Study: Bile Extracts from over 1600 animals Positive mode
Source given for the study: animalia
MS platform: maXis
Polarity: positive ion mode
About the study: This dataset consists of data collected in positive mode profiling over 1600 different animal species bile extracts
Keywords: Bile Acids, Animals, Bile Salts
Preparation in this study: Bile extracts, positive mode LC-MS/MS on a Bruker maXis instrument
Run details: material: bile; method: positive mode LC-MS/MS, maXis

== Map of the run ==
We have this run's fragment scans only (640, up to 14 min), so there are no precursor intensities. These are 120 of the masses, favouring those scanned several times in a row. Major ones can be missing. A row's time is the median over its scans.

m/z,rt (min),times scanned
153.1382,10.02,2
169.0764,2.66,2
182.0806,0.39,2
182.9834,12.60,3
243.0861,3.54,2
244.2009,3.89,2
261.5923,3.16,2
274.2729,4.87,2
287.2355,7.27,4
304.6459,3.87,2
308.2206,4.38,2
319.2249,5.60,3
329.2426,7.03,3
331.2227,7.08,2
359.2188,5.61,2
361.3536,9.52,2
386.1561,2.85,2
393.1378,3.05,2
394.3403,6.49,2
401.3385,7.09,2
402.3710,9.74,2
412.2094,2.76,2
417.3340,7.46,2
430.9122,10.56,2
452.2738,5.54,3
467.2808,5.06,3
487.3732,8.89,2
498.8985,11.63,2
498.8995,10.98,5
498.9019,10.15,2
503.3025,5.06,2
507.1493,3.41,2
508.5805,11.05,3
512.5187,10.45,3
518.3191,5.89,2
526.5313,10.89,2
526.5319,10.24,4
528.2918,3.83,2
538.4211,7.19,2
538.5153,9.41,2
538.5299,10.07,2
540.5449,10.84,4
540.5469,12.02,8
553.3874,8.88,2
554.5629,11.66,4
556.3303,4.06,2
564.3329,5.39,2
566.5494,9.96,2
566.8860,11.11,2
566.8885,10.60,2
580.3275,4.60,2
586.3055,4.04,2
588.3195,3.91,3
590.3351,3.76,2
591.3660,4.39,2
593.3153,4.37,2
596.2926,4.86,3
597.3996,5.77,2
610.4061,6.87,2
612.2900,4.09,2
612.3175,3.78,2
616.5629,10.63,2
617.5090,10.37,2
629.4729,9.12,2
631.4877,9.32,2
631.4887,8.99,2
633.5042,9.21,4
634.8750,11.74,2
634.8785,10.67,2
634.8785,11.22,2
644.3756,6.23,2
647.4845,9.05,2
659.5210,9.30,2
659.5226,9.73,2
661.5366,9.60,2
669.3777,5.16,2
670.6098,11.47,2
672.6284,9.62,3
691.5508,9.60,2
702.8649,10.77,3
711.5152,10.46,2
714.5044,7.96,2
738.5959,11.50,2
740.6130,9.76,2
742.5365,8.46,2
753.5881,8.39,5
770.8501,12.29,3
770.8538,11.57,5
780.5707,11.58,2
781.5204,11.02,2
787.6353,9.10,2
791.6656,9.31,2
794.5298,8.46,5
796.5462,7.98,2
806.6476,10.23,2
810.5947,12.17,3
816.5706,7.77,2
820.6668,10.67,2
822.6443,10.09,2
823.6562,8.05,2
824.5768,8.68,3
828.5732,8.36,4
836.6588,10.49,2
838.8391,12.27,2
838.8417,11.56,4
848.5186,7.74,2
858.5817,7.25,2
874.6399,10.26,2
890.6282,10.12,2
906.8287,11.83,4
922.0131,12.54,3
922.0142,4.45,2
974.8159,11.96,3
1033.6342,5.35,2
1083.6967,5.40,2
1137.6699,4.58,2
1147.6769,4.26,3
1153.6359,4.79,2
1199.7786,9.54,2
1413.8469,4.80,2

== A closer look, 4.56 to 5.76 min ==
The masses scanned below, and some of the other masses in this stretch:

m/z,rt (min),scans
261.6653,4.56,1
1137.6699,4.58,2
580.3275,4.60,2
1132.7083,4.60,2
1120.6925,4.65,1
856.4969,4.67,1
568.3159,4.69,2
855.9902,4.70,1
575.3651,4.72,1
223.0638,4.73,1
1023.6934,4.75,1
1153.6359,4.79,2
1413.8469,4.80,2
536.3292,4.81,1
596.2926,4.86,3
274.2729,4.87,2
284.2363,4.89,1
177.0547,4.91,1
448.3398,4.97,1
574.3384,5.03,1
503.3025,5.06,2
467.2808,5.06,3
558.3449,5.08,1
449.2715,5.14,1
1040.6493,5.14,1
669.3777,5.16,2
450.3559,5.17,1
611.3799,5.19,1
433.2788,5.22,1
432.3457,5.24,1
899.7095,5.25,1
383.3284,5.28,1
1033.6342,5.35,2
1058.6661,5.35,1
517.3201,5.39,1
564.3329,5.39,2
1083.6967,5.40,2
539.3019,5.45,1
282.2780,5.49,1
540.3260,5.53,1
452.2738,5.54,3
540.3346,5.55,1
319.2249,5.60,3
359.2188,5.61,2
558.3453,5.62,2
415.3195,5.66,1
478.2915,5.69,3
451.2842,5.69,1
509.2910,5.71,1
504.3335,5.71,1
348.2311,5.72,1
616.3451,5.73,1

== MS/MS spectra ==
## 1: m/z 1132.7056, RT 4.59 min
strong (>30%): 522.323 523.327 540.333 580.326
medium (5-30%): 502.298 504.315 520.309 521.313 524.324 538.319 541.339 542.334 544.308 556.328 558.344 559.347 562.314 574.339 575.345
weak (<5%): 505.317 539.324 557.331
Composition C58H106N3O14S2+; not identified further. This ion alone may not settle the call. Much of the strong signal is not assigned to this ion.

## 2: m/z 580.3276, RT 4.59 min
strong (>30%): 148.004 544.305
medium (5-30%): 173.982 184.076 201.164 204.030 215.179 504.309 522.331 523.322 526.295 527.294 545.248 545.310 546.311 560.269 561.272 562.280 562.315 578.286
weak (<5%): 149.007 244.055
Composition C29H51NNaO7S+; not identified further. (p = 0.99).
Annotated peaks:
562.315 = C29H49NNaO6S+ loss of H2O
527.294 = C26H48NaO7S+ loss of C3H3N
215.179 = C16H23+
201.164 = C15H21+
173.982 = C3H5NNaO4S+

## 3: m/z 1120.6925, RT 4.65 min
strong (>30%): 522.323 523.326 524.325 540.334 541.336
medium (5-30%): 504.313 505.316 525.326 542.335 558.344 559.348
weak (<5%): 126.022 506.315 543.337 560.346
Ion formula probably C66H94N3O12+. This ion alone may not settle the call. Much of the strong signal is not assigned to this ion.

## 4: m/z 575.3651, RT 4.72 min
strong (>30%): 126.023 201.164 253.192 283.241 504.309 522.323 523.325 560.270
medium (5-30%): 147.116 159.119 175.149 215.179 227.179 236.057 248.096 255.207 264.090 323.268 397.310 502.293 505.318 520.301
Ion C29H55N2O7S+, likely [M+NH4]+ of C29H51NO7S; structure open. (p = 0.98).
Annotated peaks:
522.323 = C29H48NO5S+ loss of 2 H2O + NH3
505.318 = C26H49O7S+ loss of C3H6N2
504.309 = C29H46NO4S+
323.268 = C19H35N2O2+
283.241 = C21H31+
264.090 = C10H18NO5S+
248.096 = C10H18NO4S+
227.179 = C17H23+
215.179 = C16H23+
201.164 = C15H21+
175.149 = C13H19+
159.119 = C9H19S+
147.116 = C11H15+
126.023 = C2H8NO3S+
Structure candidates for C29H51NO7S [M+NH4]+, most likely first:
CC(CCC(O)C(C)C(=O)NCCS(=O)(=O)O)C1CCC2C3C(O)CC4CC(O)CCC4(C)C3CCC12C (in silico) (17%)
not listed (83%)

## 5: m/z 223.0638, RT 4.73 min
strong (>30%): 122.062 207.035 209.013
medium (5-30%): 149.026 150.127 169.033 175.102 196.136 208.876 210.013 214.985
Reads as siloxane background ion. This scan alone may not settle the call. (p = 0.93)

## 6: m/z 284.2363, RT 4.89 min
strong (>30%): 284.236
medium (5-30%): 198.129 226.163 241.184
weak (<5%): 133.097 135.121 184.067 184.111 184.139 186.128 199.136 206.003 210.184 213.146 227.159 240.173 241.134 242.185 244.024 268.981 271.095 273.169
Ion formula probably C20H30N+. (p = 0.56).
Annotated peaks:
284.236 = C20H30N+ precursor
240.173 = C17H22N+ loss of C3H8
198.129 = C14H16N+ loss of C6H14
186.128 = C13H16N+ loss of C7H14
184.111 = C13H14N+ loss of C7H16
Structure candidates for C20H29N [M+H]+, most likely first:
CC(C)C=C1CCCc2c1nc(C(C)C)c1c2CCCC1 (34%)
CCCc1cc2c(C(C)C)cc3c(c2n1C)CCC3CC (3%)
CC1=C(N(c2ccccc2C)C(C)C)C(C)=C(C(C)C)C1 (3%)
not listed (60%)

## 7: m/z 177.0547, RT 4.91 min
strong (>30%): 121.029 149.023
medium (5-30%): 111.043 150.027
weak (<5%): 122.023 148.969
Composition C10H9O3+; not identified further. (p = 1.00).
Annotated peaks:
149.023 = C8H5O3+ loss of C2H4
121.029 = C7H5O2+ loss of C3H4O
111.043 = C6H7O2+ loss of C4H2O
Structure candidates for C10H10O4 [M+H-H2O]+, most likely first:
Monoethyl phthalate, CCOC(=O)c1ccccc1C(=O)O (35%)
not listed (65%)

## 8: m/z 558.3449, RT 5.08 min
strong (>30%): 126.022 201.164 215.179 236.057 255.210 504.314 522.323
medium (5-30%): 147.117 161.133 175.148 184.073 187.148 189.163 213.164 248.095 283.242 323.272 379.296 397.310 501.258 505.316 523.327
Level 3: related to the [M+H-H2O]+ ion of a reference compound, CC(CCC(O)C(C)C(=O)NCCS(=O)(=O)O)C1CCC2C3C(O)CC4CC(O)CCC4(C)C3CC(O)C12C, with +H2 (+2.0157 Da). (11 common, 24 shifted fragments) That gives C29H52NO7S+. Suggests two more hydrogens (a reduced form). The link is tentative.
Annotated peaks:
522.323 = C29H48NO5S+ loss of 2 H2O
504.314 = C29H46NO4S+ loss of 3 H2O
379.296 = C27H39O+
255.210 = C19H27+
248.095 = C10H18NO4S+
236.057 = C8H14NO5S+
215.179 = C16H23+
213.164 = C16H21+
201.164 = C15H21+
189.163 = C14H21+
187.148 = C14H19+
175.148 = C13H19+
161.133 = C12H17+
147.117 = C11H15+
126.022 = C2H8NO3S+

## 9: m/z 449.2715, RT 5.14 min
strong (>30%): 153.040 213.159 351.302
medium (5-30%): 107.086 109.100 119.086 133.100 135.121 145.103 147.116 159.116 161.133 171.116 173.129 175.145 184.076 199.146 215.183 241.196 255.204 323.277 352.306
Ion formula probably C26H41O4S+. (p = 0.50).
Annotated peaks:
351.302 = C26H39+ loss of H2O4S
215.183 = C13H27S+
199.146 = C15H19+
171.116 = C13H15+
161.133 = C12H17+
159.116 = C12H15+
147.116 = C11H15+
145.103 = C8H17S+
133.100 = C10H13+
119.086 = C9H11+
109.100 = C8H13+
107.086 = C8H11+

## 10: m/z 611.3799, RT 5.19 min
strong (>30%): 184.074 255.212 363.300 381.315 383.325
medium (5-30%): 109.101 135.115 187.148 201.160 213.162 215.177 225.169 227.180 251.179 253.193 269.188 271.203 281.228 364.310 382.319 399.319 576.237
Fragments with one fitting formula: 109.101 C8H13+.

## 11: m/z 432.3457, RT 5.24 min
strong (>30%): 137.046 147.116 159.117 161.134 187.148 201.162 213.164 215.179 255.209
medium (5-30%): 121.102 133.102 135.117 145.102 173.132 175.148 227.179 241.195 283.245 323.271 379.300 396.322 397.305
Composition C27H46NO3+; not identified further. (p = 0.97).
Annotated peaks:
397.305 = C27H41O2+ loss of H2O + NH3
396.322 = C27H42NO+ loss of 2 H2O
379.300 = C27H39O+ loss of 2 H2O + NH3
323.271 = C24H35+
255.209 = C19H27+ loss of C8H19NO3
241.195 = C18H25+ loss of C9H21NO3
227.179 = C17H23+
215.179 = C16H23+
213.164 = C16H21+
201.162 = C15H21+
187.148 = C14H19+
175.148 = C13H19+
173.132 = C13H17+
161.134 = C12H17+
159.117 = C12H15+
147.116 = C11H15+
145.102 = C11H13+
135.117 = C10H15+
133.102 = C10H13+
121.102 = C9H13+

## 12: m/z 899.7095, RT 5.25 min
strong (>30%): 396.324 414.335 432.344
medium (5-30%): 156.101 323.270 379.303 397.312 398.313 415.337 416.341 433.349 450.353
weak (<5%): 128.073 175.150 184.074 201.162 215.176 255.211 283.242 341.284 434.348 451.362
Ion formula probably C54H95N2O8+. (p = 0.56).
Annotated peaks:
432.344 = C27H46NO3+
414.335 = C27H44NO2+
397.312 = C27H41O2+
396.324 = C27H42NO+
379.303 = C20H43O6+
156.101 = C8H14NO2+

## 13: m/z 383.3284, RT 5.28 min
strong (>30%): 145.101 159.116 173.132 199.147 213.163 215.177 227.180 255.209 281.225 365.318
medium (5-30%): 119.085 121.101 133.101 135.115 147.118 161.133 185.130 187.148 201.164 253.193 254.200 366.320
Composition C27H43O+; not identified further. (p = 1.00).
Annotated peaks:
365.318 = C27H41+ loss of H2O
281.225 = C21H29+ loss of C6H14O
255.209 = C19H27+ loss of C8H16O
253.193 = C19H25+ loss of C8H18O
227.180 = C17H23+ loss of C10H20O
215.177 = C16H23+ loss of C11H20O
213.163 = C16H21+ loss of C11H22O
201.164 = C15H21+ loss of C12H22O
199.147 = C15H19+ loss of C12H24O
187.148 = C14H19+ loss of C13H24O
185.130 = C14H17+ loss of C13H26O
173.132 = C13H17+
161.133 = C12H17+
159.116 = C12H15+
147.118 = C11H15+
145.101 = C11H13+
135.115 = C10H15+
133.101 = C10H13+
121.101 = C9H13+
119.085 = C9H11+

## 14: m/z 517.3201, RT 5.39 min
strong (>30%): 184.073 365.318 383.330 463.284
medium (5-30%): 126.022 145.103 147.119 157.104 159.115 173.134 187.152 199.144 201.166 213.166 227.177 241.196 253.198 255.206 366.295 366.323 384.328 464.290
Level 4: C27H48O7S | [M+H]+.
Annotated peaks:
463.284 = C27H43O4S+ loss of 3 H2O
383.330 = C24H47OS+ loss of C3H2O6
253.198 = C16H29S+
227.177 = C17H23+
213.166 = C13H25S+
201.166 = C12H25S+
187.152 = C11H23S+
173.134 = C10H21S+
159.115 = C12H15+
157.104 = C9H17S+
147.119 = C8H19S+
145.103 = C8H17S+

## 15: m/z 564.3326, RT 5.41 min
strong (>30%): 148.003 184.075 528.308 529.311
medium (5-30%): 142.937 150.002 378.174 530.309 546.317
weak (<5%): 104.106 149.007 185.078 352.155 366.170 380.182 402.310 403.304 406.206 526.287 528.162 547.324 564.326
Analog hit: Taurodeoxycholic acid | CC(CCC(=O)NCCS(=O)(=O)O)C1CCC2C3CCC4CC(O)CCC4(C)C3CC(O)C12C | [M+Na]+ | delta +42.0470 | +C3H6. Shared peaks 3, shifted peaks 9. That gives C29H51NO6S ([M+Na]+). Treat the relationship as a lead only.
Annotated peaks:
564.326 = C29H51NNaO6S+ precursor
546.317 = C29H49NNaO5S+ loss of H2O

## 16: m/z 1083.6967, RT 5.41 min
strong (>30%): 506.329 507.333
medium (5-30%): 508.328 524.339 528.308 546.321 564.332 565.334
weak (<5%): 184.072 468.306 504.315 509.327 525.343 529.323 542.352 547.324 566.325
Composition C58H103N2O12S2+; not identified further. (p = 0.94)

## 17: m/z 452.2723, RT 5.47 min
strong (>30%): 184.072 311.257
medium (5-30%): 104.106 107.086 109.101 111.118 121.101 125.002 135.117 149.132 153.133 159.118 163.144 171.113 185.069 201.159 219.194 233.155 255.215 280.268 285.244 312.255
Ion formula probably C21H43NO7P+. (p = 0.59).
Annotated peaks:
312.255 = C18H34NO3+ loss of C3H9O4P
311.257 = C19H35O3+ loss of C2H8NO4P
285.244 = C17H33O3+ loss of C4H10NO4P
233.155 = C15H21O2+
219.194 = C12H27O3+
149.132 = C11H17+
135.117 = C10H15+
121.101 = C9H13+
111.118 = C8H15+
109.101 = C8H13+
107.086 = C8H11+
104.106 = C5H14NO+

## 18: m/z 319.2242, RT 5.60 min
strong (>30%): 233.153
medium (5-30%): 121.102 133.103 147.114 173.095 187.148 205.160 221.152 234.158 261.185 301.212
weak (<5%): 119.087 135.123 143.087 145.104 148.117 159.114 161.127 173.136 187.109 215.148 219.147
Ion C20H31O3+, likely [M+H]+ of C20H30O3; structure open. (p = 0.75).
Annotated peaks:
301.212 = C20H29O2+ loss of H2O
261.185 = C17H25O2+ loss of C3H6O
233.153 = C15H21O2+ loss of C5H10O
221.152 = C14H21O2+ loss of C6H10O
187.148 = C14H19+ loss of C6H12O3
173.095 = C12H13O+ loss of C8H18O2
121.102 = C9H13+ loss of C11H18O3

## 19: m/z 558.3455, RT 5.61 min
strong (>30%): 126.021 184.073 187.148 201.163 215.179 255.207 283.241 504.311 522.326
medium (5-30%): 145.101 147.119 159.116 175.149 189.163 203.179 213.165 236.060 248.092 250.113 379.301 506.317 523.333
Level 4: C29H52NO7S+.
Annotated peaks:
522.326 = C29H48NO5S+ loss of 2 H2O
506.317 = C25H48NO7S+ loss of C4H4
504.311 = C29H46NO4S+ loss of 3 H2O
283.241 = C21H31+
255.207 = C19H27+
250.113 = C10H20NO4S+
236.060 = C8H14NO5S+
215.179 = C16H23+
203.179 = C15H23+
201.163 = C15H21+
189.163 = C14H21+
187.148 = C14H19+
175.149 = C13H19+
159.116 = C12H15+
147.119 = C8H19S+
145.101 = C11H13+
126.021 = C2H8NO3S+

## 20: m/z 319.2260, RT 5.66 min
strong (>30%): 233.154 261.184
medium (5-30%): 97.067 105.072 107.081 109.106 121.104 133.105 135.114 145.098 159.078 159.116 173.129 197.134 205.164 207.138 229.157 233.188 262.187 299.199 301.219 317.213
Composition C20H31O3+; not identified further. (p = 0.99).
Annotated peaks:
261.184 = C17H25O2+ loss of C3H6O
233.188 = C16H25O+ loss of C4H6O2
233.154 = C15H21O2+ loss of C5H10O
229.157 = C16H21O+ loss of C4H10O2
207.138 = C13H19O2+ loss of C7H12O
159.116 = C12H15+ loss of C8H16O3
159.078 = C11H11O+ loss of C9H20O2
Structure candidates for C20H30O3 [M+H]+, most likely first:
Oxymesterone, CC12CCC(=O)C(O)=C1CCC1C2CCC2(C)C1CCC2(C)O (35%)
not listed (65%)

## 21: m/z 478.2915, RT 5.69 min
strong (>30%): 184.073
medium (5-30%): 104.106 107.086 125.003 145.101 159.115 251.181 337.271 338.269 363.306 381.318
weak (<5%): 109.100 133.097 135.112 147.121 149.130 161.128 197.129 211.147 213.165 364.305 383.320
Composition C23H45NO7P+; not identified further. (p = 0.97).
Annotated peaks:
338.269 = C20H36NO3+ loss of C3H9O4P
337.271 = C21H37O3+ loss of C2H8NO4P
251.181 = C19H23+
213.165 = C16H21+
197.129 = C8H22O3P+
159.115 = C12H15+
145.101 = C11H13+
109.100 = C8H13+
107.086 = C8H11+
104.106 = C5H14NO+

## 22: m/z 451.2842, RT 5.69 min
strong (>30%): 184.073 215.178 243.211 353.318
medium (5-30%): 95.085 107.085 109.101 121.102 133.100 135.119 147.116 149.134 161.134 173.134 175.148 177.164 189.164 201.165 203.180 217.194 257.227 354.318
Fragments with one fitting formula: 149.134 C11H17+, 121.102 C9H13+, 95.085 C7H11+.

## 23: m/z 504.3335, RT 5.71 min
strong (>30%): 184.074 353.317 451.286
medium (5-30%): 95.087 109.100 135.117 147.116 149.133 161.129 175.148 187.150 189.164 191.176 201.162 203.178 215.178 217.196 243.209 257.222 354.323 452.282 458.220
Fragments with one fitting formula: 149.133 C11H17+, 135.117 C10H15+, 95.087 C7H11+.

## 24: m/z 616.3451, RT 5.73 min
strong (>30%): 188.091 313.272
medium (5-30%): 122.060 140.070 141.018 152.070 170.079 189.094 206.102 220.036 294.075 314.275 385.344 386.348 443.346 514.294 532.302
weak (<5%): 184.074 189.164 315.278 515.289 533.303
Ion C27H55NO12P+, likely [M+H]+ of C27H54NO12P; structure open. (p = 0.89).
Annotated peaks:
532.302 = C26H47NO8P+
313.272 = C19H37O3+
220.036 = C7H11NO5P+
206.102 = C8H16NO5+
188.091 = C8H14NO4+
170.079 = C8H12NO3+
152.070 = C8H10NO2+
141.018 = C6H5O4+
140.070 = C7H10NO2+
122.060 = C7H8NO+
Structure candidates for C27H54NO12P [M+H]+, most likely first:
CCCCCCCCCCCCCCCC(=O)OCC(O)COP(=O)(O)OCCNCC1(O)OCC(O)C(O)C1O (41%)
CCCCCCCCCCCCCCCC(=O)OC(CO)COP(=O)(O)OCCNCC1(O)OCC(O)C(O)C1O (13%)
not listed (46%)

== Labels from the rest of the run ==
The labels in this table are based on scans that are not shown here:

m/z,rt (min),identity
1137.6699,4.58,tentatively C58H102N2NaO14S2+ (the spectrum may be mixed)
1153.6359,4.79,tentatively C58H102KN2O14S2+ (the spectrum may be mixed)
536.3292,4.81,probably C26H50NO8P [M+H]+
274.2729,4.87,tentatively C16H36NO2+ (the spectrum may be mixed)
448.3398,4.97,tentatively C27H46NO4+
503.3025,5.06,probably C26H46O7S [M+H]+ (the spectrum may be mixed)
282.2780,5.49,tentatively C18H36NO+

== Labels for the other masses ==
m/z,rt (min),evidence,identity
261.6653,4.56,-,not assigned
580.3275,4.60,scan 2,C29H51NNaO7S+
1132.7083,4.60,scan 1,probably C58H106N3O14S2+ (the spectrum may be mixed)
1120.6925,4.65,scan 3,tentatively C66H94N3O12+ (the spectrum may be mixed)
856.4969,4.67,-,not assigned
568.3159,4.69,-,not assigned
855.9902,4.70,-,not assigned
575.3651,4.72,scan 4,probably C29H51NO7S [M+NH4]+
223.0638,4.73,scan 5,probably a siloxane background ion
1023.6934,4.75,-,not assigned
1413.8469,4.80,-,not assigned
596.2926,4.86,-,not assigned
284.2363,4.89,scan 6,tentatively C20H30N+
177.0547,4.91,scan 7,C10H9O3+
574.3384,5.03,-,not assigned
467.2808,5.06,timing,probably [M+H-2H2O]+ of the molecule that gives 503.3025 (C26H46O7S)
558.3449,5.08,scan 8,C29H52NO7S+
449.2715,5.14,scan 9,tentatively C26H41O4S+
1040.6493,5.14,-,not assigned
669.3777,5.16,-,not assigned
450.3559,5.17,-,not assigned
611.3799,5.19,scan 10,not assigned
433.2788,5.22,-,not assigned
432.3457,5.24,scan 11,C27H46NO3+
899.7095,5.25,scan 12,tentatively C54H95N2O8+
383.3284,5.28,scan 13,C27H43O+
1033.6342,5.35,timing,probably [2M+H]+ of the molecule that gives 517.3201 (C27H48O7S)
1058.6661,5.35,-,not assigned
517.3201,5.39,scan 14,probably C27H48O7S [M+H]+
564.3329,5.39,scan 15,probably C29H51NO6S [M+Na]+
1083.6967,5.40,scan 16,C58H103N2O12S2+
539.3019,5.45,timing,probably [M+Na]+ of the molecule that gives 517.3201 (C27H48O7S)
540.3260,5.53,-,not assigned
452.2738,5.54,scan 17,tentatively C21H43NO7P+
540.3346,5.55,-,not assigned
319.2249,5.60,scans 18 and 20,probably C20H30O3 [M+H]+
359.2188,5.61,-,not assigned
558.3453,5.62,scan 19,C29H52NO7S+
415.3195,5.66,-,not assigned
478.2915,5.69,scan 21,C23H45NO7P+
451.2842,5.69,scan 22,not assigned
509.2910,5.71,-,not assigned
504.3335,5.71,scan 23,not assigned
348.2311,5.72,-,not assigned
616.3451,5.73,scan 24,probably C27H54NO12P [M+H]+

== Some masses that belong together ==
- At 5.06 min, 2 masses probably come from one molecule, C26H46O7S: 503.3025 [M+H]+ and 467.2808 [M+H-2H2O]+.
- At 5.39 min, 3 masses probably come from one molecule, C27H48O7S: 517.3201 [M+H]+, 539.3019 [M+Na]+ and 1033.6342 [2M+H]+.